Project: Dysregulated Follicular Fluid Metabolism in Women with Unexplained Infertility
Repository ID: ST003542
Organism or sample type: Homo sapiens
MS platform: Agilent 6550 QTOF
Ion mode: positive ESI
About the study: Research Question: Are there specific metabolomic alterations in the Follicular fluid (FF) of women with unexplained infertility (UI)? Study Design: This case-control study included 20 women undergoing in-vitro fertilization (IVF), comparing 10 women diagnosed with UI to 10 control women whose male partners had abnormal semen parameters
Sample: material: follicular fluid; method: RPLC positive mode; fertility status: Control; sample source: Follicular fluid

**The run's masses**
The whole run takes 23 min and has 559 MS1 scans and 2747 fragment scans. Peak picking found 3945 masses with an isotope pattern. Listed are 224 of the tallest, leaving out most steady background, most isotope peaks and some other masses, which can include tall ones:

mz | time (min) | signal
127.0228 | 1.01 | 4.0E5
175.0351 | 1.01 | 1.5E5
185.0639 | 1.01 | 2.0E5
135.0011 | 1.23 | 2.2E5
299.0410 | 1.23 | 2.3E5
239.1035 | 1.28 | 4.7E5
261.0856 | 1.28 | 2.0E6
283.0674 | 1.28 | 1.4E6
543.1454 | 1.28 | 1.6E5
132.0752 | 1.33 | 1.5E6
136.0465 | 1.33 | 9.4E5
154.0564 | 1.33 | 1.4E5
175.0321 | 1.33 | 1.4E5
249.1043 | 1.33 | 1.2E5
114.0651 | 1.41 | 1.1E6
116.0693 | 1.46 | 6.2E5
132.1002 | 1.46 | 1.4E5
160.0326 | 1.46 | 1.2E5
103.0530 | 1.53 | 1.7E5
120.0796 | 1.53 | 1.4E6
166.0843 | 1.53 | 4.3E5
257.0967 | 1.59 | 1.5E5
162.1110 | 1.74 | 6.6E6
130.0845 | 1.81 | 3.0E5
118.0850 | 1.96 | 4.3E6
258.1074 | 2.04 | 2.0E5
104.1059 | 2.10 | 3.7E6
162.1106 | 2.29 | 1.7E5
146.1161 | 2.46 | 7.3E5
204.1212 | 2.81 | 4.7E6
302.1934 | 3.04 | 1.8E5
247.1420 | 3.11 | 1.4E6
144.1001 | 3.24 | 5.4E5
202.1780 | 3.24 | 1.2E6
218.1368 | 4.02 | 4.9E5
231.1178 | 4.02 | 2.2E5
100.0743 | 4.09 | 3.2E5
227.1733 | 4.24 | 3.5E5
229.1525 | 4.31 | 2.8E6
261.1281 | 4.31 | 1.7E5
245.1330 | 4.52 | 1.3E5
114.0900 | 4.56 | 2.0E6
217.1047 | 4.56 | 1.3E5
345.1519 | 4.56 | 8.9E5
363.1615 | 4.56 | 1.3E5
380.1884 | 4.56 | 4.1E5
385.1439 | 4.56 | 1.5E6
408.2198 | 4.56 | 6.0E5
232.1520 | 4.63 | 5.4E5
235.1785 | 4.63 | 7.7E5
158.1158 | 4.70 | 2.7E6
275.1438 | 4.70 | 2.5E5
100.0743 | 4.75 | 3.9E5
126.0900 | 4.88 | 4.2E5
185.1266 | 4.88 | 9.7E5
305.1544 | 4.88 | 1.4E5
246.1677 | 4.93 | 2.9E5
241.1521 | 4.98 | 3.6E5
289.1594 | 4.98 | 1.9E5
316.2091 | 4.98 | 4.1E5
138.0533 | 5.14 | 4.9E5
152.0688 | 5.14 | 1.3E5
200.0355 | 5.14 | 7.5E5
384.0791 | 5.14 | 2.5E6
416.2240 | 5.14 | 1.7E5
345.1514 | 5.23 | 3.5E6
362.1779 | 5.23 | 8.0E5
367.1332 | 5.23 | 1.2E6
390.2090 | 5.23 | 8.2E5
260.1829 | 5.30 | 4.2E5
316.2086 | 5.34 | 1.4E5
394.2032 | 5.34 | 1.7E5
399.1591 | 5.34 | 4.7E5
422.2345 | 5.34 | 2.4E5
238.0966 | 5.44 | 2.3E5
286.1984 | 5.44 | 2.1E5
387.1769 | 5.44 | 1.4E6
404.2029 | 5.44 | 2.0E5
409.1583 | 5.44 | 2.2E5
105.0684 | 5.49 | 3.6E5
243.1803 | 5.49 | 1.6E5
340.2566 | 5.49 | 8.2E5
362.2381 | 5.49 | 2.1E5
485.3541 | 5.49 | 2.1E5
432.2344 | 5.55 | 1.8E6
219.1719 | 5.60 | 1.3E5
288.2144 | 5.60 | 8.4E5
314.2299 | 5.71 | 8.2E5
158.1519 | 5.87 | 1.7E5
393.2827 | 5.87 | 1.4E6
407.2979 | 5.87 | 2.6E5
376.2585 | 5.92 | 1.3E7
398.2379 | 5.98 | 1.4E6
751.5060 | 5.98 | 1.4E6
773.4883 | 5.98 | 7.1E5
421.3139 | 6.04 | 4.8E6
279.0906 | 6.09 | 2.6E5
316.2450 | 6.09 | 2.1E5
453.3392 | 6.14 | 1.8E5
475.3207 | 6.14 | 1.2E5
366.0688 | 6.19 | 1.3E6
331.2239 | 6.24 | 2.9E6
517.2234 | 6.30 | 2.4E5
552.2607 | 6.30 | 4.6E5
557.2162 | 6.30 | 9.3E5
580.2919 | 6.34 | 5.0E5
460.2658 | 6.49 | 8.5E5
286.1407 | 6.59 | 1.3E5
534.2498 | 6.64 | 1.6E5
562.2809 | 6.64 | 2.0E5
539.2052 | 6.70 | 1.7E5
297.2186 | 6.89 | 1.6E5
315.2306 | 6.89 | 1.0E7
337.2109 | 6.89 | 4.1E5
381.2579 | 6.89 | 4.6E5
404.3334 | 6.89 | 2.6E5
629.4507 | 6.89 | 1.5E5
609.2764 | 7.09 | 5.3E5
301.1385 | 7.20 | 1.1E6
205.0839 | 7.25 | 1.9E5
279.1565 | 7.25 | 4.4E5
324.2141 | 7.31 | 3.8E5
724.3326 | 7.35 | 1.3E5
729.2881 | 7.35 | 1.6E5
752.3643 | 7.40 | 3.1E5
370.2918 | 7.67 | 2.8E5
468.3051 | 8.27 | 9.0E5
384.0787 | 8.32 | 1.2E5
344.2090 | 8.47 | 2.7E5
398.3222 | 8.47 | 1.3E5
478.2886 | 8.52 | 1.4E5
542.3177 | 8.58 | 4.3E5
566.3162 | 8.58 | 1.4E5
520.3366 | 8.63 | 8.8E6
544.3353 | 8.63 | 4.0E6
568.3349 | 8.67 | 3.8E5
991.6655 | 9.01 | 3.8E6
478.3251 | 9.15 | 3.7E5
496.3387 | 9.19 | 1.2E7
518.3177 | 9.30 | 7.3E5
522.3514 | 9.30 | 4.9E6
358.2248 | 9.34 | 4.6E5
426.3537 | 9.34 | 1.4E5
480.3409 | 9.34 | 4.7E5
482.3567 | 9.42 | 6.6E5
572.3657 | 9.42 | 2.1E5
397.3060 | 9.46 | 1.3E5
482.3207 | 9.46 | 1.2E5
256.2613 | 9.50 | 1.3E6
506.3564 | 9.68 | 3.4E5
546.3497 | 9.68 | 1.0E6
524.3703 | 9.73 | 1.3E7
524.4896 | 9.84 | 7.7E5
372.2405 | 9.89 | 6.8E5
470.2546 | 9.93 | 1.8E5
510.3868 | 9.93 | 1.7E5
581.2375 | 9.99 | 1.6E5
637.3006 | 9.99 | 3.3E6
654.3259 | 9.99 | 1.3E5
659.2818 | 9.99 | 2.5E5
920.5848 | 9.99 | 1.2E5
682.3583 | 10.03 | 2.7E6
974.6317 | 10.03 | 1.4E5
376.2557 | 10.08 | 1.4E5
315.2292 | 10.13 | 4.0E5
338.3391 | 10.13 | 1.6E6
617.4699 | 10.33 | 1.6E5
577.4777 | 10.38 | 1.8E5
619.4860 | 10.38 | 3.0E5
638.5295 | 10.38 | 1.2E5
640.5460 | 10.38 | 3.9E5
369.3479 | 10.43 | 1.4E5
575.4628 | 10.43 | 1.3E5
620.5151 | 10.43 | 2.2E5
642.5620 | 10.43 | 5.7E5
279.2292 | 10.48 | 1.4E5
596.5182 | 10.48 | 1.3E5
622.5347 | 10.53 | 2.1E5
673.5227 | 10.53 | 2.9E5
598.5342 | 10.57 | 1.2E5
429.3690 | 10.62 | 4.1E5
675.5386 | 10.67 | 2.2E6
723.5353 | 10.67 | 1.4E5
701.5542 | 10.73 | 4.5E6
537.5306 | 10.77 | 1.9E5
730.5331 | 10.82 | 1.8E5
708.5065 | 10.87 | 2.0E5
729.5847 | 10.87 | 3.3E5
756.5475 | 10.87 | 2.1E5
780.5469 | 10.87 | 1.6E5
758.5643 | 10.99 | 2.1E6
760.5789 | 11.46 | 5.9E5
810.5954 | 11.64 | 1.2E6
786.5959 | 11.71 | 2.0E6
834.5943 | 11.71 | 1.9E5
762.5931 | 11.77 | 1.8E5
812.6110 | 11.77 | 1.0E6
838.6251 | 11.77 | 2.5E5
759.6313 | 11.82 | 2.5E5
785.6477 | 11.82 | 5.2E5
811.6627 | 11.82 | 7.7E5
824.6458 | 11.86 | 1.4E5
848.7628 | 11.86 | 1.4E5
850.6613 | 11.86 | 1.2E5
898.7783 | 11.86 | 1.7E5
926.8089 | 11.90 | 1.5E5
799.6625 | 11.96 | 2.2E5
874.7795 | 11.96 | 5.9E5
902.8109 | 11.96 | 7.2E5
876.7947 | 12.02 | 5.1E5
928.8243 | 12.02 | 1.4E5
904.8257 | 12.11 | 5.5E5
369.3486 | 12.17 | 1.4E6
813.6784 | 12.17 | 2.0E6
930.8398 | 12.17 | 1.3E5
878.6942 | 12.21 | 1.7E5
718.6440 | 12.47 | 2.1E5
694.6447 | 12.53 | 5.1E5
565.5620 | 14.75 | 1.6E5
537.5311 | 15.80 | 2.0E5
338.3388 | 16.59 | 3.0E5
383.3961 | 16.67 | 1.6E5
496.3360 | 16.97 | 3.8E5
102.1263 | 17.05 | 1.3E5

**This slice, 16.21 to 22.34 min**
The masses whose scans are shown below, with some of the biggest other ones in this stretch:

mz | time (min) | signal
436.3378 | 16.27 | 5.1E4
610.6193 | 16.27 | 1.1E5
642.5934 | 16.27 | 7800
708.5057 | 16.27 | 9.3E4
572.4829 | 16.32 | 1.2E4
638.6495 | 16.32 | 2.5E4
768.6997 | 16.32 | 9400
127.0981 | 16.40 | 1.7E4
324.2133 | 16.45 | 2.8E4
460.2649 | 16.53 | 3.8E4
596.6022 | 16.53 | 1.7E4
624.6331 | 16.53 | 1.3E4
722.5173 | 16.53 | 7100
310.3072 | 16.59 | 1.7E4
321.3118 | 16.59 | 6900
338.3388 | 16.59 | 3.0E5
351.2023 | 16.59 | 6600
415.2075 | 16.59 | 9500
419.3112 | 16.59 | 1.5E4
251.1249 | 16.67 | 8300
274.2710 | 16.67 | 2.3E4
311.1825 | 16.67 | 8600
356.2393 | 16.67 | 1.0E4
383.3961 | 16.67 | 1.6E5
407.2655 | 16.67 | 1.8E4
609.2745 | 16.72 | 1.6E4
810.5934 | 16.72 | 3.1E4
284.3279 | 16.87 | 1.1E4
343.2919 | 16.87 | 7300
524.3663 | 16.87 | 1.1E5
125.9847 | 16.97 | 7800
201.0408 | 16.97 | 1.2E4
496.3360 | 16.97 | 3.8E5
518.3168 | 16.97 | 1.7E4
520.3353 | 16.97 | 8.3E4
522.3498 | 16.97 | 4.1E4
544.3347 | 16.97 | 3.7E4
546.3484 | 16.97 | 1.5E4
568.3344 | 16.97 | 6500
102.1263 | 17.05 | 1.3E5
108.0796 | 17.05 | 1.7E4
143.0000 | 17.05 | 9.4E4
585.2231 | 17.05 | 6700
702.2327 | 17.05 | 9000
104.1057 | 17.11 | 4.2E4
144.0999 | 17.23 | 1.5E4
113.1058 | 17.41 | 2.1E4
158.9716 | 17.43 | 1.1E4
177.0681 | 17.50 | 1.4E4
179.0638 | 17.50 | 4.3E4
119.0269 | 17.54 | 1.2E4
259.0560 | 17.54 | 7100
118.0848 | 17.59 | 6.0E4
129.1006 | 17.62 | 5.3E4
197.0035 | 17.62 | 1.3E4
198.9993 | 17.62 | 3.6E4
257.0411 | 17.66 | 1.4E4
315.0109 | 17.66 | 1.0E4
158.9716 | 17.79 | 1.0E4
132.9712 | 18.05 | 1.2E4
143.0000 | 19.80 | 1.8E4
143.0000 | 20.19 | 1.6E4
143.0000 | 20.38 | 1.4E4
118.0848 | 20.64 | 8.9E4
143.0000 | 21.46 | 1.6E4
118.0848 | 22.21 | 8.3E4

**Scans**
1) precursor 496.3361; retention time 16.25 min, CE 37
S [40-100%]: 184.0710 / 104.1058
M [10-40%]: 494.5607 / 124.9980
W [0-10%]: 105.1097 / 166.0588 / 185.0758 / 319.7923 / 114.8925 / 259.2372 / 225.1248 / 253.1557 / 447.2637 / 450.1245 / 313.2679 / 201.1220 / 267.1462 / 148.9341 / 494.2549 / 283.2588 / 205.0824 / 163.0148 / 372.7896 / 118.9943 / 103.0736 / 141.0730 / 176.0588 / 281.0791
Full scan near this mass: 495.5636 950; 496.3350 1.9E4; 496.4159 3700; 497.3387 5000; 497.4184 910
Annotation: lysophosphatidylcholine; LPC 16:0; C24H50NO7P; [M+H]+. The spectrum gives chain length, not branching or attachment site.
Annotated peaks:
104.1058 C5H14NO+
124.9980 C2H6O4P+
184.0710 C5H15NO4P+

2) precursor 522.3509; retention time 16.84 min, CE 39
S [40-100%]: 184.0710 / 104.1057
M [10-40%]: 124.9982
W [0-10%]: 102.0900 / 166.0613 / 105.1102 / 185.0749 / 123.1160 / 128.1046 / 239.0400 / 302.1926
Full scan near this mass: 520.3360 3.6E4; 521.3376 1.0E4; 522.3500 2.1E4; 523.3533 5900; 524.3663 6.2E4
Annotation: Level 3: LPC 18:1 | C26H52NO7P | [M+H]+. The chain is known only by its carbons and double bonds.
Annotated peaks:
102.0900 C5H12NO+
104.1057 C5H14NO+
124.9982 C2H6O4P+
166.0613 C5H13NO3P+
184.0710 C5H15NO4P+

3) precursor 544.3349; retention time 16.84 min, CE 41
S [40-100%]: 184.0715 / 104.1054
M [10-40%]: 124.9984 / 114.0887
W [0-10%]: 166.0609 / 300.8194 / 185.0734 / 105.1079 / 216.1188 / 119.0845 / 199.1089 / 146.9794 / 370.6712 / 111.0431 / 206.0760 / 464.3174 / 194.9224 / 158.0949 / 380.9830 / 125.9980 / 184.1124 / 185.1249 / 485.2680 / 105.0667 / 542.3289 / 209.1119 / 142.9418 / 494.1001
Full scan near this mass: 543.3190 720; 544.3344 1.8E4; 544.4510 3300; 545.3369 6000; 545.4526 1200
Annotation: Elutes with scan 2, and together they fit one molecule, C26H52NO7P, as [M+H]+ there and [M+Na]+ here. So this ion is probably C26H52NNaO7P+.
Annotated peaks:
104.1054 C5H14NO+

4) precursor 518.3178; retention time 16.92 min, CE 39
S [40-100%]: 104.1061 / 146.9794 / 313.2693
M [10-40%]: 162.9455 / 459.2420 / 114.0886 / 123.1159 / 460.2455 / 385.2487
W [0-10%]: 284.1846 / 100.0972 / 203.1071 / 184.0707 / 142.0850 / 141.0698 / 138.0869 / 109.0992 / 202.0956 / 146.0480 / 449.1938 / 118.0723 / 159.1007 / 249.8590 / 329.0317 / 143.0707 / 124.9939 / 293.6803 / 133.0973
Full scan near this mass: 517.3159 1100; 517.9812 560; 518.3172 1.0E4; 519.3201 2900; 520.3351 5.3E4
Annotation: This mass peaks at the same time as that of scan 1, and together they fit one molecule, C24H50NO7P, as [M+H]+ there and [M+Na]+ here. [M+Na]+ of LPC 16:0, C24H50NO7P. (p = 0.93).
Annotated peaks:
104.1061 C5H14NO+
109.0992 C8H13+
123.1159 C9H15+
138.0869 C6H13NNaO+
142.0850 C7H12NO2+
146.9794 C2H5NaO4P+
159.1007 C8H15O3+
313.2693 C19H37O3+
459.2420 C21H41NaO7P+ loss of C3H9N

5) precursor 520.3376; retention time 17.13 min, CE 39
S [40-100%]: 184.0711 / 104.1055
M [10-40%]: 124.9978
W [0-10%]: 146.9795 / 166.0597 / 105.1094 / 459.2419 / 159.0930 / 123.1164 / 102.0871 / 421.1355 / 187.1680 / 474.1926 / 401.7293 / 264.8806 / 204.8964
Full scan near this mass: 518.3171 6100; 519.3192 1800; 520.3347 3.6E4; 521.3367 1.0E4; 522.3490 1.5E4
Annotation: Likely formula C26H50NO7P ([M+H]+, ion C26H51NO7P+). (p = 0.95). Likely class: Glycerophospholipids.
Annotated peaks:
104.1055 C5H14NO+
124.9978 C2H6O4P+
184.0711 C5H15NO4P+

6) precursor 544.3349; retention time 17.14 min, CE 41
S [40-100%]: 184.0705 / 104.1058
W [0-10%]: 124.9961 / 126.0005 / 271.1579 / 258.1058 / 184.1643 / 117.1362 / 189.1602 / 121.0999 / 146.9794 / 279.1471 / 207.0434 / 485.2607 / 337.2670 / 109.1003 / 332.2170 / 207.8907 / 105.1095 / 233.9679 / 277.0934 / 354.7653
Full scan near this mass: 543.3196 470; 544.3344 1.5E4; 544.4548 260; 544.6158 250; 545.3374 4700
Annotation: This mass peaks at the same time as that of scan 2, and the two masses fit one molecule, C26H52NO7P, as [M+H]+ there and [M+Na]+ here. Without that clue: Probably LPC 20:4, C28H50NO7P, as [M+H]+. (p = 0.86).
Annotated peaks:
104.1058 C5H14NO+
184.0705 C5H15NO4P+
258.1058 C8H21NO6P+

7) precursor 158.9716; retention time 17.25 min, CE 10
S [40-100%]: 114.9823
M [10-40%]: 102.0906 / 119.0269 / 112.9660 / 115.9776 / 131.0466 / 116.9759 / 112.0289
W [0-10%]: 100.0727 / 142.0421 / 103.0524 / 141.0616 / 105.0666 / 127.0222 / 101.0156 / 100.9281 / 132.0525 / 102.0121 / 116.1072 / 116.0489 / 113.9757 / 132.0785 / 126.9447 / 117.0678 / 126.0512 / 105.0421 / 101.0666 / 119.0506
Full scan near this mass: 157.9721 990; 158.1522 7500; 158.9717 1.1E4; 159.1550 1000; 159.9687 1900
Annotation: Mass differences fit CO2 to 114.9823, CH2O2 to 112.9660.

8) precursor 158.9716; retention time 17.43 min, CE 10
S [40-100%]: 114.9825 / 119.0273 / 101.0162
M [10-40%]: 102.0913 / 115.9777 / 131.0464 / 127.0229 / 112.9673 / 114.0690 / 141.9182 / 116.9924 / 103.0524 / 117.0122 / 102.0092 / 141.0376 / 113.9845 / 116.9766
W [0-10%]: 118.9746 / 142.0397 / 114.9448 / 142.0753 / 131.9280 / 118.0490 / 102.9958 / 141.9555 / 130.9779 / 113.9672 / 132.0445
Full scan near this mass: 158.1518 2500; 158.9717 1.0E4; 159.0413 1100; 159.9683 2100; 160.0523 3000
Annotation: Mass differences fit CO2 to 114.9825, CH2O2 to 112.9673.

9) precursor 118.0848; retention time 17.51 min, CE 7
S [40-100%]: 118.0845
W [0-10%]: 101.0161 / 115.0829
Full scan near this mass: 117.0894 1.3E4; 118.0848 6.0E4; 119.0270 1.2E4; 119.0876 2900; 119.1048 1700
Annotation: Ion formula C5H12NO2+; adduct and structure open. A better scan would help confirm this.

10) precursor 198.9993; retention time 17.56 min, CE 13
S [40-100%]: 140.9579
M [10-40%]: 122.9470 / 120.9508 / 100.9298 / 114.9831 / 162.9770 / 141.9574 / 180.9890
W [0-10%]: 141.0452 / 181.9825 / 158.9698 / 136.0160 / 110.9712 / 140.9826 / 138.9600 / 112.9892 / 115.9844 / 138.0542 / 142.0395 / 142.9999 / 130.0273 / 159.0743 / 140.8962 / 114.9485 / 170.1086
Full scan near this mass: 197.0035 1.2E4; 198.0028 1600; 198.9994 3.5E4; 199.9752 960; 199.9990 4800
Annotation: Likely inorganic or metal-containing ion. (p = 0.80)

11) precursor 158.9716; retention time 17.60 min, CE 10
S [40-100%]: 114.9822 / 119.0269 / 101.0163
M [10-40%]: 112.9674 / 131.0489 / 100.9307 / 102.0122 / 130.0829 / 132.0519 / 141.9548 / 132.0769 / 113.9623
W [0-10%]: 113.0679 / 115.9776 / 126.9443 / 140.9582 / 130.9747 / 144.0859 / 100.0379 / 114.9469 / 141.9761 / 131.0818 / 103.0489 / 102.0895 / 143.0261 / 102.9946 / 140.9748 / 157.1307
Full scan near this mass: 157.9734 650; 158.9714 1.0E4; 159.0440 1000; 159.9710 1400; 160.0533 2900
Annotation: Mass differences fit CO2 to 114.9822.

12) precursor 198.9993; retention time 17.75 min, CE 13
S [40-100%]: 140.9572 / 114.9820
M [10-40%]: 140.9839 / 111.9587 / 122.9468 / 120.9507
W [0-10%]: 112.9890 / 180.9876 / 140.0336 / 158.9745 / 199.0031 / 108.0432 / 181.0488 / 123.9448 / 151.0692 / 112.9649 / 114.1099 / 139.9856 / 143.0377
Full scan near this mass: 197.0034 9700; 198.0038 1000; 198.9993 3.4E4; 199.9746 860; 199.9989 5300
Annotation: Likely inorganic or metal-containing ion. A better scan would help confirm this. (p = 0.78)

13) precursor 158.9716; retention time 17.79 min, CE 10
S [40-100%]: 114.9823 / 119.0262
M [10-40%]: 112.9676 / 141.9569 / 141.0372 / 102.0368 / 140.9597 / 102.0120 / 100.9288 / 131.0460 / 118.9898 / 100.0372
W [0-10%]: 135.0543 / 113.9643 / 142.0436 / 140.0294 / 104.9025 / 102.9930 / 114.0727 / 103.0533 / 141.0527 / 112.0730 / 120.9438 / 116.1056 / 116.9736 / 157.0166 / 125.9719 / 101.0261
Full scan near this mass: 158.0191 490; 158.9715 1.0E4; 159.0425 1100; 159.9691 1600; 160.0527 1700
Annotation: Mass differences fit H2O to 140.9597, CO2 to 114.9823.

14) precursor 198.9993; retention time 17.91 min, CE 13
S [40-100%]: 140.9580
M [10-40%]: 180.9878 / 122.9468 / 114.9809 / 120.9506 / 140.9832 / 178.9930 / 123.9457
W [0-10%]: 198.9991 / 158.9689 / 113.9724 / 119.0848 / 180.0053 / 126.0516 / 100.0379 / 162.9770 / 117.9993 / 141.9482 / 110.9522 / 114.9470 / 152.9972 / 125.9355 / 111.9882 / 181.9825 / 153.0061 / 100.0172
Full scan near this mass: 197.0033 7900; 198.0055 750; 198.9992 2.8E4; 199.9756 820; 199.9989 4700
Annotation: Likely inorganic or metal-containing ion. A better scan would help confirm this. (p = 0.78)

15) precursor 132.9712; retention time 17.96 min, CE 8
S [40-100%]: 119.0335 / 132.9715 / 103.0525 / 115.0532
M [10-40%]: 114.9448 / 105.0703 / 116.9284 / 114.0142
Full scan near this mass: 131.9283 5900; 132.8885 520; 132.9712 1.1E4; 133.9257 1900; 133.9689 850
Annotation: Unknown.

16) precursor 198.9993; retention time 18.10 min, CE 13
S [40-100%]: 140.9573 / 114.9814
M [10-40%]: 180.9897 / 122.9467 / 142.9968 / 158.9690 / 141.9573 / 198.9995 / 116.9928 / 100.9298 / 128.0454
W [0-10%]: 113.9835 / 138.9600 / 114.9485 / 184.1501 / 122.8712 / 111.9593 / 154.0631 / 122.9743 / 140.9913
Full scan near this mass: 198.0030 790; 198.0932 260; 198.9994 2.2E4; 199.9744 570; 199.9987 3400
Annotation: Likely inorganic or metal-containing ion. (p = 0.80)

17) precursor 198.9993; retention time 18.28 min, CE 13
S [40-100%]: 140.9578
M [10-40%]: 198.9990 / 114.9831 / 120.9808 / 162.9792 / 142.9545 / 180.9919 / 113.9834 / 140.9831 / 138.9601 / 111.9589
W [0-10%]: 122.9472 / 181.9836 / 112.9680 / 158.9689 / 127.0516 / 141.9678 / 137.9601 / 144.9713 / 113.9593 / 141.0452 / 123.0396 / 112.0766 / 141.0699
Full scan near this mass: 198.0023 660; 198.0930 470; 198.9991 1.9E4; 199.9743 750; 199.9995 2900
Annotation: Likely inorganic or metal-containing ion. A better scan would help confirm this. (p = 0.78)

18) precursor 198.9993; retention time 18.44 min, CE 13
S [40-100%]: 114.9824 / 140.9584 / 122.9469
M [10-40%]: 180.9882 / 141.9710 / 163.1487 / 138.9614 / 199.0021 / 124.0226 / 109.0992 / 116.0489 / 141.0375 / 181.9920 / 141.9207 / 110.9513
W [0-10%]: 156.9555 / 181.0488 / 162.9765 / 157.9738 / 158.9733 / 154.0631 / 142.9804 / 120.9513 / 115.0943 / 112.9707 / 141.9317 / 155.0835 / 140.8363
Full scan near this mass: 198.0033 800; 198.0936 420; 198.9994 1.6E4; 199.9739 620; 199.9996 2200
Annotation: Mass differences fit H2O to 180.9882.

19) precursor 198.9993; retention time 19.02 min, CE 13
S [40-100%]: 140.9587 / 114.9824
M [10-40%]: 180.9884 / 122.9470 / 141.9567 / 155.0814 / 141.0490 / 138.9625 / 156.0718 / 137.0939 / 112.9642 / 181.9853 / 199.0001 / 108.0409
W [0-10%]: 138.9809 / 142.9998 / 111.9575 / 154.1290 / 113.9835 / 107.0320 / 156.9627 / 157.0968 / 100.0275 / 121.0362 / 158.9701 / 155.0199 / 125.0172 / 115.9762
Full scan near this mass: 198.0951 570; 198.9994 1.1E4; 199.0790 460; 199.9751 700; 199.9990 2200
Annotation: Mass differences fit H2O to 180.9884. Low-mass fragments fit 107.0320 C3H7O4+.

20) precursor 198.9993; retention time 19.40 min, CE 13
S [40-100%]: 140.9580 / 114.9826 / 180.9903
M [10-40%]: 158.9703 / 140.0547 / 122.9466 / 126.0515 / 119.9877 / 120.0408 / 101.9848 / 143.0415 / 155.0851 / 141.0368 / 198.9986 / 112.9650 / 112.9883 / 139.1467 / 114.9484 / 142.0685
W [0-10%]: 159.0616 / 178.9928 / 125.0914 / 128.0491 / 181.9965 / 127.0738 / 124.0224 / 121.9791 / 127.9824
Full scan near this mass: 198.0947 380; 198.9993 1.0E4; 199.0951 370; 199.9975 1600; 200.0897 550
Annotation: Best ion formula, uncertain: C4H8O7P+. A better scan would help confirm this.

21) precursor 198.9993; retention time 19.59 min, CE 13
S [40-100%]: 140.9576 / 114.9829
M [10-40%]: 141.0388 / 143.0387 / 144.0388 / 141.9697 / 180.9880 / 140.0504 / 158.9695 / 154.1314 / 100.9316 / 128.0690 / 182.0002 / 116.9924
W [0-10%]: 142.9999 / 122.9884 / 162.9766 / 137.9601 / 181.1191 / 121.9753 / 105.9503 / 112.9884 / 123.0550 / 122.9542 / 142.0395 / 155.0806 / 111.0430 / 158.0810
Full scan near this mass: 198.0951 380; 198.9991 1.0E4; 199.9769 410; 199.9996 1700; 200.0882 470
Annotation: Best ion formula, uncertain: C4H8O7P+. A better scan would help confirm this. Much of the strong signal is not assigned to this ion.

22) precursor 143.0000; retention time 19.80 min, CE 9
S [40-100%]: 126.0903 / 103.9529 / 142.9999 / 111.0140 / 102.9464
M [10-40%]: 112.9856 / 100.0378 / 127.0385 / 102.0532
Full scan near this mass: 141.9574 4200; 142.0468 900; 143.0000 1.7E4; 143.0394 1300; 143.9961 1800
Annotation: Unknown.

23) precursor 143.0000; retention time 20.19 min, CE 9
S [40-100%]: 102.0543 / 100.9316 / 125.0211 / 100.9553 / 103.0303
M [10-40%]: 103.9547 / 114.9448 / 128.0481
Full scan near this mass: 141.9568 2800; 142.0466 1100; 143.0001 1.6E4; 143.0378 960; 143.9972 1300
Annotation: Unassigned.

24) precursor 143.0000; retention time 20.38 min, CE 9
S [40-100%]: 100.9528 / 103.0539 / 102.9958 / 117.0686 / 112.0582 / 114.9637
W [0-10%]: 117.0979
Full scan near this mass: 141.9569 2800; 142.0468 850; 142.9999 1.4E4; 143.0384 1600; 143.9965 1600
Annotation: Mass differences fit C3H6 to 100.9528.

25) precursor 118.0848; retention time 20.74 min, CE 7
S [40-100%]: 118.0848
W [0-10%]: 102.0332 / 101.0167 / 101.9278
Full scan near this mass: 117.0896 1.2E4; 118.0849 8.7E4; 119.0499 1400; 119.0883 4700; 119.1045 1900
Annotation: Best ion formula, uncertain: C5H12NO2+.

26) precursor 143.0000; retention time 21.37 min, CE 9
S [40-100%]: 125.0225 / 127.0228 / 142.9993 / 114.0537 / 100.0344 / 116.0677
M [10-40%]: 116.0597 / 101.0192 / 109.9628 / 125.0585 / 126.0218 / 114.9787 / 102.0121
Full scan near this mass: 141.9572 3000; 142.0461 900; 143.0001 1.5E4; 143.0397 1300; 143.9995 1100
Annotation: Not annotated.

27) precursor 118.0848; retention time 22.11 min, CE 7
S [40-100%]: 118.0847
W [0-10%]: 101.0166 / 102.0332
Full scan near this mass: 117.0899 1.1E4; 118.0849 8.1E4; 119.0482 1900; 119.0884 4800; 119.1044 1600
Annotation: Best ion formula, uncertain: C5H12NO2+. A better scan would help confirm this.

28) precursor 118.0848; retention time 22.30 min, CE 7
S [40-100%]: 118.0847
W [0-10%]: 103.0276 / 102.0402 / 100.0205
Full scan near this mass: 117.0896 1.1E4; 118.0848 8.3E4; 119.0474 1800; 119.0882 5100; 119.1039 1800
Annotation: Best ion formula, uncertain: C5H12NO2+.

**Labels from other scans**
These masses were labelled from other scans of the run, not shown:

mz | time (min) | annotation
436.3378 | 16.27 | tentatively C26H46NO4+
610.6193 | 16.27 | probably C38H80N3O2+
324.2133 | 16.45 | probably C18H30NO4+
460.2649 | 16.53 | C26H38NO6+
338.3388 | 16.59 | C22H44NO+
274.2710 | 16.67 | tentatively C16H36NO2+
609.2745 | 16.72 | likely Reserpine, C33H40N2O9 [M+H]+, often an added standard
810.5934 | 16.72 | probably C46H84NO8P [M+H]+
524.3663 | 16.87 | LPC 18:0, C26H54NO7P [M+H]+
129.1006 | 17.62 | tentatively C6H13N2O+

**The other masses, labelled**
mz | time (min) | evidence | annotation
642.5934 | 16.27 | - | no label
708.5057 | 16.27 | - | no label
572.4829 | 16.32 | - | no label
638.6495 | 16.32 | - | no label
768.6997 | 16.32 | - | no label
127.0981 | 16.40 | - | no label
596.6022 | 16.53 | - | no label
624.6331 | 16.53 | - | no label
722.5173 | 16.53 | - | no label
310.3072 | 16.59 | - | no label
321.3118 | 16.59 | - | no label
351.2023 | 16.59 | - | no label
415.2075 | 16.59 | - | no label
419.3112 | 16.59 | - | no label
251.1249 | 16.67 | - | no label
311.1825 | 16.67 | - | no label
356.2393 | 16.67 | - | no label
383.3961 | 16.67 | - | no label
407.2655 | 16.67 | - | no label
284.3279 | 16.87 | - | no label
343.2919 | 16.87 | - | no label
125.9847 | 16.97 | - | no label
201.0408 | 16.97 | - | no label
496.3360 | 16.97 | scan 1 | LPC 16:0, C24H50NO7P [M+H]+
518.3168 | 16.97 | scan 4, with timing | probably [M+Na]+ of the molecule that gives 496.3360 (LPC 16:0)
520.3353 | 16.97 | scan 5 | probably C26H50NO7P [M+H]+
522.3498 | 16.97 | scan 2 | LPC 18:1, C26H52NO7P [M+H]+
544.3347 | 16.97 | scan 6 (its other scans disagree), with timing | likely LPC 20:4, C28H50NO7P [M+H]+, though it may just be [M+Na]+ of the molecule that gives 522.3498 (LPC 18:1)
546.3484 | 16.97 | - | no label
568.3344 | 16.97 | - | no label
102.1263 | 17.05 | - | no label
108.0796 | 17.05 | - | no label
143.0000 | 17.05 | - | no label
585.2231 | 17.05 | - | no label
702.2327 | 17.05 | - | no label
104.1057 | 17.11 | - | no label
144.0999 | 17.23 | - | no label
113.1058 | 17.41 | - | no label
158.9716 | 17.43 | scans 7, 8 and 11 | no label
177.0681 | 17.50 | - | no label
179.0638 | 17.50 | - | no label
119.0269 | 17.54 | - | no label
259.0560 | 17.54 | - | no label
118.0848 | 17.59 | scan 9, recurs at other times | probably C5H12NO2+ (perhaps background, or a peak's tail)
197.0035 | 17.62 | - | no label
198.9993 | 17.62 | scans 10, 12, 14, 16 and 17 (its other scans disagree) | probably an inorganic or metal-containing ion
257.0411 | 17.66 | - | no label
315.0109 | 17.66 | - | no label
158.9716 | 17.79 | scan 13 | no label
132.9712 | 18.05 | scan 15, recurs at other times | no label (perhaps background, or a peak's tail)
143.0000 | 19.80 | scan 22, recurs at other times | no label (perhaps background, or a peak's tail)
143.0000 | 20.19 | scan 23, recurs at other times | no label (perhaps background, or a peak's tail)
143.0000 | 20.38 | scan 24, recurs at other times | no label (perhaps background, or a peak's tail)
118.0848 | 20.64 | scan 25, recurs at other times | tentatively C5H12NO2+ (perhaps background, or a peak's tail)
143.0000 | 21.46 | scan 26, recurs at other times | no label (perhaps background, or a peak's tail)
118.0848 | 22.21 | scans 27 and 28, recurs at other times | tentatively C5H12NO2+ (perhaps background, or a peak's tail)

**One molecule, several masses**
- At 16.97 min, 2 masses probably come from one molecule, LPC 16:0 (C24H50NO7P): 496.3360 [M+H]+ and 518.3168 [M+Na]+.